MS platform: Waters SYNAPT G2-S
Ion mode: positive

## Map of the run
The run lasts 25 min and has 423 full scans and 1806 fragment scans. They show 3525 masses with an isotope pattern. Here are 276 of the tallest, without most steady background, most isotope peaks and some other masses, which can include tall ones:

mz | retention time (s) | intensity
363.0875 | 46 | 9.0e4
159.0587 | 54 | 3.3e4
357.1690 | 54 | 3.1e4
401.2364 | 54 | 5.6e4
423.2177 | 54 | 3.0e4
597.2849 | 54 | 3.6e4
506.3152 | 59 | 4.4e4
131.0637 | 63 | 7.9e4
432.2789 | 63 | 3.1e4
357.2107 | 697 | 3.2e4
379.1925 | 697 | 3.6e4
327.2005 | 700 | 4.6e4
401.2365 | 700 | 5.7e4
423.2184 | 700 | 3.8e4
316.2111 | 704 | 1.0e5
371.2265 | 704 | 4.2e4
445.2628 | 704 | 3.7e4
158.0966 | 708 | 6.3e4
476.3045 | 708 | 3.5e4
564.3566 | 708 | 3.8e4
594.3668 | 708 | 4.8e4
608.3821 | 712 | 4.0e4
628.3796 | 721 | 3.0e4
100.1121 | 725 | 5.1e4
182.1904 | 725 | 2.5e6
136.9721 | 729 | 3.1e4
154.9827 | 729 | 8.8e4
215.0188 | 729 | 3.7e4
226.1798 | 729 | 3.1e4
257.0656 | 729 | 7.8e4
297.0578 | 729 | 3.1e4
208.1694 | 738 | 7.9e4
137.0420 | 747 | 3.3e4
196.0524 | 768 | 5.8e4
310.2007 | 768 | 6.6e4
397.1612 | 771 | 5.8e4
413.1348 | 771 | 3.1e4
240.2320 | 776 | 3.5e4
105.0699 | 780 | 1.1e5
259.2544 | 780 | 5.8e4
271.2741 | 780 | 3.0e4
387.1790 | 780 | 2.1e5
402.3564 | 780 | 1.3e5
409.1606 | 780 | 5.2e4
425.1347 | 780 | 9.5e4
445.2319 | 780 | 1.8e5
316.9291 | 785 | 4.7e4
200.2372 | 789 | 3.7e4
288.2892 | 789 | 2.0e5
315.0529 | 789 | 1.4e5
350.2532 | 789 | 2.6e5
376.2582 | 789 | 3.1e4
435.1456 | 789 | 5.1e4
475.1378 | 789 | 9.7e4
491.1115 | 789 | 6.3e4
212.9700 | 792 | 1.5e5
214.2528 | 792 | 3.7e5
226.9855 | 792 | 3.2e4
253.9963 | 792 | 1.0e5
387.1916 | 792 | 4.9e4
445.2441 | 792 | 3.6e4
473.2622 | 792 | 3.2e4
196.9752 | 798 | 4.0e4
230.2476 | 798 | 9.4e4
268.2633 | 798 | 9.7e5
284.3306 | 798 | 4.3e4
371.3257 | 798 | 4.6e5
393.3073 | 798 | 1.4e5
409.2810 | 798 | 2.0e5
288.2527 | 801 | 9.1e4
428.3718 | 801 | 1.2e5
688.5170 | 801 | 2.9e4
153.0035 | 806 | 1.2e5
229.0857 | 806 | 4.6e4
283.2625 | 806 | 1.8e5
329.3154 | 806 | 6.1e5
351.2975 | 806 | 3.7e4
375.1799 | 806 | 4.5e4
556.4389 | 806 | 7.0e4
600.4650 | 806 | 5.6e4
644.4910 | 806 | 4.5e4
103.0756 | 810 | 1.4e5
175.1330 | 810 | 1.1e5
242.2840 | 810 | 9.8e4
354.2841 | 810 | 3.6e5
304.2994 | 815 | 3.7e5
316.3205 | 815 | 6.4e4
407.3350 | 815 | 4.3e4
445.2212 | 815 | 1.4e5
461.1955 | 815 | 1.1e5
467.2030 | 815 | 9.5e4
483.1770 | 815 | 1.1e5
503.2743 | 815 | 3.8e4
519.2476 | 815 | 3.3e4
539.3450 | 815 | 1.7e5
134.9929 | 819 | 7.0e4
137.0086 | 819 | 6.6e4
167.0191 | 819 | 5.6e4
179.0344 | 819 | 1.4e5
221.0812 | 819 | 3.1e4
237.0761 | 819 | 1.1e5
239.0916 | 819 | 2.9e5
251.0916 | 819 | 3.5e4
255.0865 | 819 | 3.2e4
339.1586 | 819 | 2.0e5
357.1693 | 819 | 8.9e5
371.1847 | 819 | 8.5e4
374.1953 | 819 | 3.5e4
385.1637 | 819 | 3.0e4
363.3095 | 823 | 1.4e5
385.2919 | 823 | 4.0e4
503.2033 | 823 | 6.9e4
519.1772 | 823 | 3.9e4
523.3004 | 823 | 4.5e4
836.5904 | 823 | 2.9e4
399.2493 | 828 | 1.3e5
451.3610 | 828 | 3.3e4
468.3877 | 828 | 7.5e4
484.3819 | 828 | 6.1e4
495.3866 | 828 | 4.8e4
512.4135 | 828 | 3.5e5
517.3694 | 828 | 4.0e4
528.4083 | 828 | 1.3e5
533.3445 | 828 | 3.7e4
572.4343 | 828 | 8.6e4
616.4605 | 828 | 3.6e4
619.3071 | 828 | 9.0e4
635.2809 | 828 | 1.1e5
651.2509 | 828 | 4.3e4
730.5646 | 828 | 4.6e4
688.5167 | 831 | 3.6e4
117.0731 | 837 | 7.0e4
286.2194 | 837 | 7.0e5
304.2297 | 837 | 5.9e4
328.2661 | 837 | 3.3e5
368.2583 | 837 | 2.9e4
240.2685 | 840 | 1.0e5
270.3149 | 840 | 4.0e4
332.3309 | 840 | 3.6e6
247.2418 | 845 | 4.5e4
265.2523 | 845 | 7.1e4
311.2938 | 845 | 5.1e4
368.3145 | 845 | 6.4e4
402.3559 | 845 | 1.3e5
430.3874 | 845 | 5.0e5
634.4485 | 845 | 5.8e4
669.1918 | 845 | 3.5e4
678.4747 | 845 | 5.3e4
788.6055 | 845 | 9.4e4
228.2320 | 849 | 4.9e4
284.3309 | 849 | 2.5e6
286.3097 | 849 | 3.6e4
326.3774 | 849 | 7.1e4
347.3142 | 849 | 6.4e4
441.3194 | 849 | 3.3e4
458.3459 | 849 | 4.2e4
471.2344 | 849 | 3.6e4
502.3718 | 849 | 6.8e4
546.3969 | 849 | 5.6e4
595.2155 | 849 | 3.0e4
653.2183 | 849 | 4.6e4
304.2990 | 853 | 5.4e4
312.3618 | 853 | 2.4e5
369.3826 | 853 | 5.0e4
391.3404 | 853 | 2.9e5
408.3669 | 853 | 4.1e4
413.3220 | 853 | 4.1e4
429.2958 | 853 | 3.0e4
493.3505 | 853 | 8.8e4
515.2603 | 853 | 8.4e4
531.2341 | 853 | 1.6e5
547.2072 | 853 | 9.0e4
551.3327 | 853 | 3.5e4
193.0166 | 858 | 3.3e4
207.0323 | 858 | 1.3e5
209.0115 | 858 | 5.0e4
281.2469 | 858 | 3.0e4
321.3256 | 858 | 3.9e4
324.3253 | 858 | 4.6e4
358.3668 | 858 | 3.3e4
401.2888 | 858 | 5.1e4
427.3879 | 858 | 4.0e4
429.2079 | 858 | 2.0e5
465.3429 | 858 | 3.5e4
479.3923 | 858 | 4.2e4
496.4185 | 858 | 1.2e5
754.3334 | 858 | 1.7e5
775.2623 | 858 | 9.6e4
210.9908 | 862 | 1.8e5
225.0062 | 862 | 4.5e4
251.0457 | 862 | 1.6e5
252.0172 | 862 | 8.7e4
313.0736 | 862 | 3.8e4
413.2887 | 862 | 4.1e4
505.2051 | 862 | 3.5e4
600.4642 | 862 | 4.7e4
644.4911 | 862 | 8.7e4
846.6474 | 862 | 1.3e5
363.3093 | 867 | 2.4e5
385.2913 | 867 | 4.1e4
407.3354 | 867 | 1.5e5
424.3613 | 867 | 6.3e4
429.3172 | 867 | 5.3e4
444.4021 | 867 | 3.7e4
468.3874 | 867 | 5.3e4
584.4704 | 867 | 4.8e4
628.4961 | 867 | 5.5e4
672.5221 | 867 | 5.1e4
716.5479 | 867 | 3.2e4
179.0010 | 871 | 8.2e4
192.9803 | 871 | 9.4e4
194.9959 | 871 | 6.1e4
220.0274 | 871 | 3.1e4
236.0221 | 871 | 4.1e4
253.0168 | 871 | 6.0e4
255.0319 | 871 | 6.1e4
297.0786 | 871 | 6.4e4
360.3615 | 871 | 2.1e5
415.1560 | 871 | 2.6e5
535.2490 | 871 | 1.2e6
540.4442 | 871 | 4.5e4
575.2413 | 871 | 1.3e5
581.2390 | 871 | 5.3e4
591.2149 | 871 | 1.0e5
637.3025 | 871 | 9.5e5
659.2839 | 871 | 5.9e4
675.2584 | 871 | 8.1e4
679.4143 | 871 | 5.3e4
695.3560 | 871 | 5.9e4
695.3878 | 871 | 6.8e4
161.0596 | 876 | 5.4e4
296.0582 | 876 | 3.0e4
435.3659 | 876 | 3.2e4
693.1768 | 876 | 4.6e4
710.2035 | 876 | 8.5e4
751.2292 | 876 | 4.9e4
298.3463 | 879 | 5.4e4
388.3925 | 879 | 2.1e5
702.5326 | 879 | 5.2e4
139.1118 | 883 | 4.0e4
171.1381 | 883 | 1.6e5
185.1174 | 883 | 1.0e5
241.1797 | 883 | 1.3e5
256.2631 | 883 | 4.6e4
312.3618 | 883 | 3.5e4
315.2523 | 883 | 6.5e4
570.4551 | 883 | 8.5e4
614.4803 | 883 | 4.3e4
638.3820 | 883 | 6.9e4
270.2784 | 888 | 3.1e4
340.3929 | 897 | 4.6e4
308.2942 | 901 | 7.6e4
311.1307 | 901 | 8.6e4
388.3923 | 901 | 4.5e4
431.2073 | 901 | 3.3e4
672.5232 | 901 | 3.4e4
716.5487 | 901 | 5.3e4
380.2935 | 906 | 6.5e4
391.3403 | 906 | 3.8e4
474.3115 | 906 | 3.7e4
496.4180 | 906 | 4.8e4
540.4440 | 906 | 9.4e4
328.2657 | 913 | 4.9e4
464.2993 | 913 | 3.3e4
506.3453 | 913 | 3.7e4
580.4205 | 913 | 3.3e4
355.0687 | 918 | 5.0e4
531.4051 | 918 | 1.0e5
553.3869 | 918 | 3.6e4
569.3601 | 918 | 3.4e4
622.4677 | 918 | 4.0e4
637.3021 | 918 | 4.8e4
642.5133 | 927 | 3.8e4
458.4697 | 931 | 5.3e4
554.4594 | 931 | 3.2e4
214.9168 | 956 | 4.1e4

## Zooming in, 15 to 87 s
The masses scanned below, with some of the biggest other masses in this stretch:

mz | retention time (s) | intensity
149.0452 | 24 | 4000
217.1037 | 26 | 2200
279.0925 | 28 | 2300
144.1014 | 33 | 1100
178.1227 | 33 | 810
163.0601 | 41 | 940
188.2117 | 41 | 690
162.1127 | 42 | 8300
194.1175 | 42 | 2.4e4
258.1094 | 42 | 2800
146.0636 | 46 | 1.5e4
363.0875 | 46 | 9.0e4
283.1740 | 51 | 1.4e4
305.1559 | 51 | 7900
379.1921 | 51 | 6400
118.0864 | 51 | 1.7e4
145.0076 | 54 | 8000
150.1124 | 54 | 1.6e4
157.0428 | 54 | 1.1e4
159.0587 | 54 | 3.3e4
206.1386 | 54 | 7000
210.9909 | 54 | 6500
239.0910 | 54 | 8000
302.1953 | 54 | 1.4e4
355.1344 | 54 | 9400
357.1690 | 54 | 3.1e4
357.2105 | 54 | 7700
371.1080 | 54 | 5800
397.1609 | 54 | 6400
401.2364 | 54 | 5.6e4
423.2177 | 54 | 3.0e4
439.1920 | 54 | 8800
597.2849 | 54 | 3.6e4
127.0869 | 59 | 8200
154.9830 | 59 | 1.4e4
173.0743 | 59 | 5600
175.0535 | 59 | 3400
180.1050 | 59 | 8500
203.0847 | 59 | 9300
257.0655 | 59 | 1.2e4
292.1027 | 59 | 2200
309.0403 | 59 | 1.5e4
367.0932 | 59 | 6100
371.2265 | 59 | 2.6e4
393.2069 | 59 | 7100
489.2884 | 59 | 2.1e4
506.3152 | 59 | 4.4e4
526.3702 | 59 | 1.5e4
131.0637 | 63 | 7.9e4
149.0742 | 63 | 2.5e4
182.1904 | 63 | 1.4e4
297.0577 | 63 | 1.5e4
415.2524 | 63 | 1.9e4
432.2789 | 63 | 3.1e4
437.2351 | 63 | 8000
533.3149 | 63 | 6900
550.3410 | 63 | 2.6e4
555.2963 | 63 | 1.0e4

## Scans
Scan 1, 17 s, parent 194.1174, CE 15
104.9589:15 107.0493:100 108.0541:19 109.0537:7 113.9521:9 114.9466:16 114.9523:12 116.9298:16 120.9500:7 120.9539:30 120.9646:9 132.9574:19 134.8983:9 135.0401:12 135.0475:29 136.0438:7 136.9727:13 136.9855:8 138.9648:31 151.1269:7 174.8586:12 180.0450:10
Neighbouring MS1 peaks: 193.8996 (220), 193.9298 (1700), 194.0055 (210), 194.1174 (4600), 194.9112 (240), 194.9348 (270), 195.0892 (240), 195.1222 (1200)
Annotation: Ion formula probably C11H16NO2+. Much of the strong signal is not assigned to this ion.

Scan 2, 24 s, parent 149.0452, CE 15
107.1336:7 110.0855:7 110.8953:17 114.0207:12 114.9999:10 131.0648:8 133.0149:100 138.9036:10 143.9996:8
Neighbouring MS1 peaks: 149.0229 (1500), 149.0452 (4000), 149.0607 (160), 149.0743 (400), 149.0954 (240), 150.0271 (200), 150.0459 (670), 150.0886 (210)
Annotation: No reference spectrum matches. Ranked ion formulas (unconfirmed): C6H5N4O+ 0.41.

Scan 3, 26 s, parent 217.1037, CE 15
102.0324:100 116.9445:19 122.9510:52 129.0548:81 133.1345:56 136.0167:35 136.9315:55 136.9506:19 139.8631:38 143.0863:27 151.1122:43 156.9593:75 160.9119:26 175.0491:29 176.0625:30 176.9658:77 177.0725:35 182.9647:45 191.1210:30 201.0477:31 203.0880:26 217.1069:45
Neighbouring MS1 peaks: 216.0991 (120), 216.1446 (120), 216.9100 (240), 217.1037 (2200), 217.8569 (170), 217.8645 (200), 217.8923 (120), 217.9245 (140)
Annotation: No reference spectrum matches. No formula scored well.

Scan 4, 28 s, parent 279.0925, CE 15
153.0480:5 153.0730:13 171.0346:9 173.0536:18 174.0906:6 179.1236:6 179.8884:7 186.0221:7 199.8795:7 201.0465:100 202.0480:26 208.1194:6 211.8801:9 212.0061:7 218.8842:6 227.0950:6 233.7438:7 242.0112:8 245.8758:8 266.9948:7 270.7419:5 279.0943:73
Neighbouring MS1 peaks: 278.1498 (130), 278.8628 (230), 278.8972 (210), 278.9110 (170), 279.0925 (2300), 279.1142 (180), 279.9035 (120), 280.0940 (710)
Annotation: [M+H]+ of C18H15OP; best candidate, uncertain: Triphenylphosphine oxide, O=P(c1ccccc1)(c1ccccc1)c1ccccc1.
Candidates for C18H15OP [M+H]+, with the chance of each: Triphenylphosphine oxide, O=P(c1ccccc1)(c1ccccc1)c1ccccc1, p=0.62; other, p=0.38
Peak formulas, by exact mass: m/z 279.0943 precursor; m/z 201.0465 C12H10OP+ (loss of C6H6)

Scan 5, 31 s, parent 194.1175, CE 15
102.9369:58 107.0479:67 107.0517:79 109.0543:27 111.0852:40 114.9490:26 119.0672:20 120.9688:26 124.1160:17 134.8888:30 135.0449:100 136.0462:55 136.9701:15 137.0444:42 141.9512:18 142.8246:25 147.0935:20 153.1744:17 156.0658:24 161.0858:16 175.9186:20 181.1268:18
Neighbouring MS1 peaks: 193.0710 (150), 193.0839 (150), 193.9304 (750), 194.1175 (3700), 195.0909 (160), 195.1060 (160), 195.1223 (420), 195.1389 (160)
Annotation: Ion formula probably C11H16NO2+. Much of the strong signal is not assigned to this ion.

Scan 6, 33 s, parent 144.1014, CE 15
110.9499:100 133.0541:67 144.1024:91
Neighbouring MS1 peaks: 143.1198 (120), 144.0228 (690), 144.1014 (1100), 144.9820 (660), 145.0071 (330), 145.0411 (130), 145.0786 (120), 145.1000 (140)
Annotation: Ion formula probably C7H14NO2+. Another ion of the same compound would help confirm this. The spectrum may be mixed.

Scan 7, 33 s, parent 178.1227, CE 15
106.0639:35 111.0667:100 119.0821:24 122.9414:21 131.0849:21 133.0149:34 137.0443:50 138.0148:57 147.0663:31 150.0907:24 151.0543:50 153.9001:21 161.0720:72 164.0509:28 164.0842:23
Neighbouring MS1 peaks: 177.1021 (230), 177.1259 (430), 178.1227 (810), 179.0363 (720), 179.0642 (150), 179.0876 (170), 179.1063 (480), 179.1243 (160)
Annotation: Ion formula probably C11H16NO+. Much of the strong signal is not assigned to this ion. The spectrum may be mixed.

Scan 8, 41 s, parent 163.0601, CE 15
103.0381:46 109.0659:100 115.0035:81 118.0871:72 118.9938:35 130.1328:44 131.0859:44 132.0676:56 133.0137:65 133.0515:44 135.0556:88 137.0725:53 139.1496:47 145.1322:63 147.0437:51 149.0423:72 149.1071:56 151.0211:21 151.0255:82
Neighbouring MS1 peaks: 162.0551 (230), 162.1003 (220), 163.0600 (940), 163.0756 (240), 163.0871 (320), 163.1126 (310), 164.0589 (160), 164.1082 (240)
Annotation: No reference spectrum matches. No formula scored well. The spectrum may be mixed.

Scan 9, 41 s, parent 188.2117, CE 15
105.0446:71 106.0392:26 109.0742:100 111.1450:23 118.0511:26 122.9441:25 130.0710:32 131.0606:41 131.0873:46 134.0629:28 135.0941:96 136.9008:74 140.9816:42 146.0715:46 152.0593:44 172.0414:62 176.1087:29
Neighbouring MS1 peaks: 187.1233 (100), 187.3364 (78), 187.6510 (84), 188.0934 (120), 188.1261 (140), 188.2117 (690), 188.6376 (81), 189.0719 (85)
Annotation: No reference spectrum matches. No formula scored well. The spectrum may be mixed.

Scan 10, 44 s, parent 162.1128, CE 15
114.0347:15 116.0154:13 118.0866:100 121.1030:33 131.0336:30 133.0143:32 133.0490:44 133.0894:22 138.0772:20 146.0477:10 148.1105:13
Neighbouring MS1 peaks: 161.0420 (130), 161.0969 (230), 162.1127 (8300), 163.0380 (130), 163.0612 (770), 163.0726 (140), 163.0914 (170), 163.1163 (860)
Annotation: Ion formula C7H16NO3+; adduct and structure open. A better scan would help confirm this. Much of the strong signal is not assigned to this ion.

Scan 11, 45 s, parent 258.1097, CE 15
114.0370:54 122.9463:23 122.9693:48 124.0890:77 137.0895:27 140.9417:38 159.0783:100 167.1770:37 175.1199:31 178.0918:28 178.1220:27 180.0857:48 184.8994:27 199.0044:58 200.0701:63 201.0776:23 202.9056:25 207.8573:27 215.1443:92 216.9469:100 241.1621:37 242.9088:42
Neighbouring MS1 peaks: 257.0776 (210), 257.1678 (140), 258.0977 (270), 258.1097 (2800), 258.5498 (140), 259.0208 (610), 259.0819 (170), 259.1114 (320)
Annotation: Ion formula C8H21NO6P+; adduct and structure open. Another ion of the same compound would help confirm this. Much of the strong signal is not assigned to this ion.

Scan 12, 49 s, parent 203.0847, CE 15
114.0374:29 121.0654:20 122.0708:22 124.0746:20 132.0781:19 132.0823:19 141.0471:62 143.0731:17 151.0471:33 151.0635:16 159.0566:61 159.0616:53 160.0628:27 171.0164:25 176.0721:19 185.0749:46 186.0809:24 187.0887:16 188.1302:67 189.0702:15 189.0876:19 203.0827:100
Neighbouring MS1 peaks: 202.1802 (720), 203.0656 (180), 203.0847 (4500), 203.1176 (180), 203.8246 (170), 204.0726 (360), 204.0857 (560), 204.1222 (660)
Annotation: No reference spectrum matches. No formula scored well. Neutral losses: H2O to 185.0749.

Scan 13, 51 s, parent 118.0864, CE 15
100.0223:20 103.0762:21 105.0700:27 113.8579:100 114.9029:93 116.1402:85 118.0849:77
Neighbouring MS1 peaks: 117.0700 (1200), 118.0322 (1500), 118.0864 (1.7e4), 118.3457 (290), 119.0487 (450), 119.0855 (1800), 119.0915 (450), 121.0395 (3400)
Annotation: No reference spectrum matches. No formula scored well.

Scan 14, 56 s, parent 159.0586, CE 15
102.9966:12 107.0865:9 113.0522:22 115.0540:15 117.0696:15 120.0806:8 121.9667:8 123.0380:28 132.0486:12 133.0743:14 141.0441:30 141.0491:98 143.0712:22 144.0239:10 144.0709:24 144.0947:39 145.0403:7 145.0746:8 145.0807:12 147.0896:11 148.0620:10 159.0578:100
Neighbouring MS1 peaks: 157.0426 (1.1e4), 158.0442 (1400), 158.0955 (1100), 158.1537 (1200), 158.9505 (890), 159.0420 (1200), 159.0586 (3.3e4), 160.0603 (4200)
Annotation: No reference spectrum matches. No formula scored well. Neutral losses: H2O to 141.0491, HCN to 132.0486, 2 H2O to 123.0380, C4H8 to 102.9966.

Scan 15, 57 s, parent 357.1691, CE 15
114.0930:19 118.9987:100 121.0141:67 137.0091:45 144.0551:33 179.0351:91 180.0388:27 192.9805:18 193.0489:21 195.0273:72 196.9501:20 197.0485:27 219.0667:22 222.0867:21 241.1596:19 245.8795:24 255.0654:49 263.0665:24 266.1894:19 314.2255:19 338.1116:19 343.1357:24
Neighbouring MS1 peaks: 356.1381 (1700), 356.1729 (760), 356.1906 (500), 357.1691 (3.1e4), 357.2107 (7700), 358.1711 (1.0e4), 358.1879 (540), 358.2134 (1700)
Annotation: Ion formula probably C21H25O5+. Much of the strong signal is not assigned to this ion.

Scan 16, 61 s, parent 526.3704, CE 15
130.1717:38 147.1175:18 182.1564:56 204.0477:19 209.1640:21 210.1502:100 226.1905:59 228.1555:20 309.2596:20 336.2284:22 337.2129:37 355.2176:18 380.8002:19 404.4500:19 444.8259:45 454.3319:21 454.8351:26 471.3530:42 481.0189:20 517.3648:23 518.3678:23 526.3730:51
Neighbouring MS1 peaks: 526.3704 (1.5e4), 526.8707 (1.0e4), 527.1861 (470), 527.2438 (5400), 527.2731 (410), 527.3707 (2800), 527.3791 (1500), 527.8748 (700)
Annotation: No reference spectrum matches. No formula scored well. The spectrum may be mixed.

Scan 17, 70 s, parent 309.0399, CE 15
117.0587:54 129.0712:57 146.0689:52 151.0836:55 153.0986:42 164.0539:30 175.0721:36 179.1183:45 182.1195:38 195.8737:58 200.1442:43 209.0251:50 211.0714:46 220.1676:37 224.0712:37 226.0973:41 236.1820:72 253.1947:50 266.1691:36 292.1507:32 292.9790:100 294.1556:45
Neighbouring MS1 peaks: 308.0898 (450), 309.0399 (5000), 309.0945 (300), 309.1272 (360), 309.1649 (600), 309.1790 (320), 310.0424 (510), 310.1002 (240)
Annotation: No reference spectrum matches. No formula scored well.

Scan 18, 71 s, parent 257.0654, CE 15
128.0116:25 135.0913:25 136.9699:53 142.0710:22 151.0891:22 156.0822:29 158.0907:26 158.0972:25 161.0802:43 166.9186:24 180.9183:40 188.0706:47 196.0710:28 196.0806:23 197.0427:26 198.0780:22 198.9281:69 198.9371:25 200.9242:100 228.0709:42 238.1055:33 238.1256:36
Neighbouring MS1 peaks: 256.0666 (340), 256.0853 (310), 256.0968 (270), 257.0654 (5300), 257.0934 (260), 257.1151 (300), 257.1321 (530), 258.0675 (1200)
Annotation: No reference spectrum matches. No formula scored well.

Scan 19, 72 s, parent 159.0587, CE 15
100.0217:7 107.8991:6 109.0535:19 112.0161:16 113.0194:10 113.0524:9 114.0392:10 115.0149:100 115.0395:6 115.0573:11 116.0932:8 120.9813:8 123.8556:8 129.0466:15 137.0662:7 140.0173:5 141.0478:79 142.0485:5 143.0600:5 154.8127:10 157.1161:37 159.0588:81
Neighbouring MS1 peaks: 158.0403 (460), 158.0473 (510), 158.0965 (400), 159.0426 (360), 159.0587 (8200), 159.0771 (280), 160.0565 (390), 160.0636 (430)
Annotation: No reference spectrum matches. No formula scored well. Neutral losses: H2O to 141.0478.

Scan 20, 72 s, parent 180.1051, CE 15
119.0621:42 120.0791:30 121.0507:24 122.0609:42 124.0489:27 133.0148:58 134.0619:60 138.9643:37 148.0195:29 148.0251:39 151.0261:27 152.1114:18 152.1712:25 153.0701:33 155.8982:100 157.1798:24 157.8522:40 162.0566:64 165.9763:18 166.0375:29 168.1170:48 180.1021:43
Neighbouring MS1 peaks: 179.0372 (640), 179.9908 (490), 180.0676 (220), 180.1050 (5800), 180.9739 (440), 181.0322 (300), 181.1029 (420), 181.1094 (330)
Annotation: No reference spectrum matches. No formula scored well. Neutral losses: CO to 152.1114.

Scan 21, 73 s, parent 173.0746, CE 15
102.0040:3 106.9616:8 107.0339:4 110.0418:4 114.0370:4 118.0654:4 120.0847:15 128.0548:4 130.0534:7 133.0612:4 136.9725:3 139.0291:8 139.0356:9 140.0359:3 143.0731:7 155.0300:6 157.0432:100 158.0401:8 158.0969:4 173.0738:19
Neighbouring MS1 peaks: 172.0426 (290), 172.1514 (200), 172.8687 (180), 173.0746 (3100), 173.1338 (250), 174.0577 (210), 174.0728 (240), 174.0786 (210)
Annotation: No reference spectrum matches. Ranked ion formulas (unconfirmed): C7H13N2OS+ 0.08.

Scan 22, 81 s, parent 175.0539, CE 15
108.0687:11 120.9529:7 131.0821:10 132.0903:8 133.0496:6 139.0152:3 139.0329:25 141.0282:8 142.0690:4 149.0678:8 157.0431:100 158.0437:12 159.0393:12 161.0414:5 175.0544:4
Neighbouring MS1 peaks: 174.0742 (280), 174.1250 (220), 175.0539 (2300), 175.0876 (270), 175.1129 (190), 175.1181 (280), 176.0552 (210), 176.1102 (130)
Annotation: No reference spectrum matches. Ranked ion formulas (unconfirmed): C6H11N2O2S+ 0.32. Neutral losses: H2O to 157.0431, 2 H2O to 139.0329.

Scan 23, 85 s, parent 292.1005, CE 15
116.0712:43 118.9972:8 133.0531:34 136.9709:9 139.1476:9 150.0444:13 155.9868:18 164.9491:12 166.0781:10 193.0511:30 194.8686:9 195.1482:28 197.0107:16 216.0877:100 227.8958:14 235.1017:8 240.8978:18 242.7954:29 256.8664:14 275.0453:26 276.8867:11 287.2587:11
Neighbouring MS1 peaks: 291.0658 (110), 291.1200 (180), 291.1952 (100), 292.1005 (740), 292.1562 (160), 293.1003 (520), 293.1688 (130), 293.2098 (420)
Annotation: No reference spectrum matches. No formula scored well. The spectrum may be mixed.

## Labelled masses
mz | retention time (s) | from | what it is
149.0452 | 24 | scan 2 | unknown
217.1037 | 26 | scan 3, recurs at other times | unknown (perhaps background, or a peak's tail)
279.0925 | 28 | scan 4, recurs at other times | tentatively Triphenylphosphine oxide, C18H15OP [M+H]+, usually a lab contaminant (perhaps background, or a peak's tail)
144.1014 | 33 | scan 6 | tentatively C7H14NO2+ (the spectrum may be mixed)
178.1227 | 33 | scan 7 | tentatively C11H16NO+ (the spectrum may be mixed)
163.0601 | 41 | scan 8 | unknown
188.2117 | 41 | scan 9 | unknown
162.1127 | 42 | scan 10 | probably C7H16NO3+ (the spectrum may be mixed)
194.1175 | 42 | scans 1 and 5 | tentatively C11H16NO2+ (the spectrum may be mixed)
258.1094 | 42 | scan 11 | probably C8H21NO6P+ (the spectrum may be mixed)
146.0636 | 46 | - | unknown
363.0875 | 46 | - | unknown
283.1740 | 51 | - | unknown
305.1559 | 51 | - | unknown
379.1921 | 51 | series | probably an ethoxylated polymer, one of a series 44.026 Da apart in neutral mass
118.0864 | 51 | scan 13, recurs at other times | unknown (perhaps background, or a peak's tail)
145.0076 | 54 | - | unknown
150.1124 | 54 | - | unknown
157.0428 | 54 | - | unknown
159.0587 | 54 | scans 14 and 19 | unknown
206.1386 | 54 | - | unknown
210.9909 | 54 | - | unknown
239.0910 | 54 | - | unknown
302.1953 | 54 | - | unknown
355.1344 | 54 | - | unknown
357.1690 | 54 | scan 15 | tentatively C21H25O5+ (the spectrum may be mixed)
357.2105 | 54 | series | probably an ethoxylated polymer, one of a series 44.026 Da apart in neutral mass
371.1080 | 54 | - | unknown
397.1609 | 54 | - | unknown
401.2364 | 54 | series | probably an ethoxylated polymer, one of a series 44.026 Da apart in neutral mass
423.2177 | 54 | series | probably an ethoxylated polymer, one of a series 44.026 Da apart in neutral mass
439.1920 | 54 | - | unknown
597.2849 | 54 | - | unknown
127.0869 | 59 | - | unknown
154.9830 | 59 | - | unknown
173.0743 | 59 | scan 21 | unknown
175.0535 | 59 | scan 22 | unknown
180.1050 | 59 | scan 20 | unknown
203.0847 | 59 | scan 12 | unknown
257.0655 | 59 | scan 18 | unknown
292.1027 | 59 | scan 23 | unknown
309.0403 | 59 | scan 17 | unknown
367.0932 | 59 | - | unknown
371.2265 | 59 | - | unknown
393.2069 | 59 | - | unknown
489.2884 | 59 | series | probably an ethoxylated polymer, one of a series 44.026 Da apart in neutral mass
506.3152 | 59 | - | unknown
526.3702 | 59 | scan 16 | unknown
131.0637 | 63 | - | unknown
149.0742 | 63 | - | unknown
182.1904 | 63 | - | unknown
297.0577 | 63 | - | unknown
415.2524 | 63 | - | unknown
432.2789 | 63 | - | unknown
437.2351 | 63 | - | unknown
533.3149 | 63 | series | probably an ethoxylated polymer, one of a series 44.026 Da apart in neutral mass
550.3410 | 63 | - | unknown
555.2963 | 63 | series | probably an ethoxylated polymer, one of a series 44.026 Da apart in neutral mass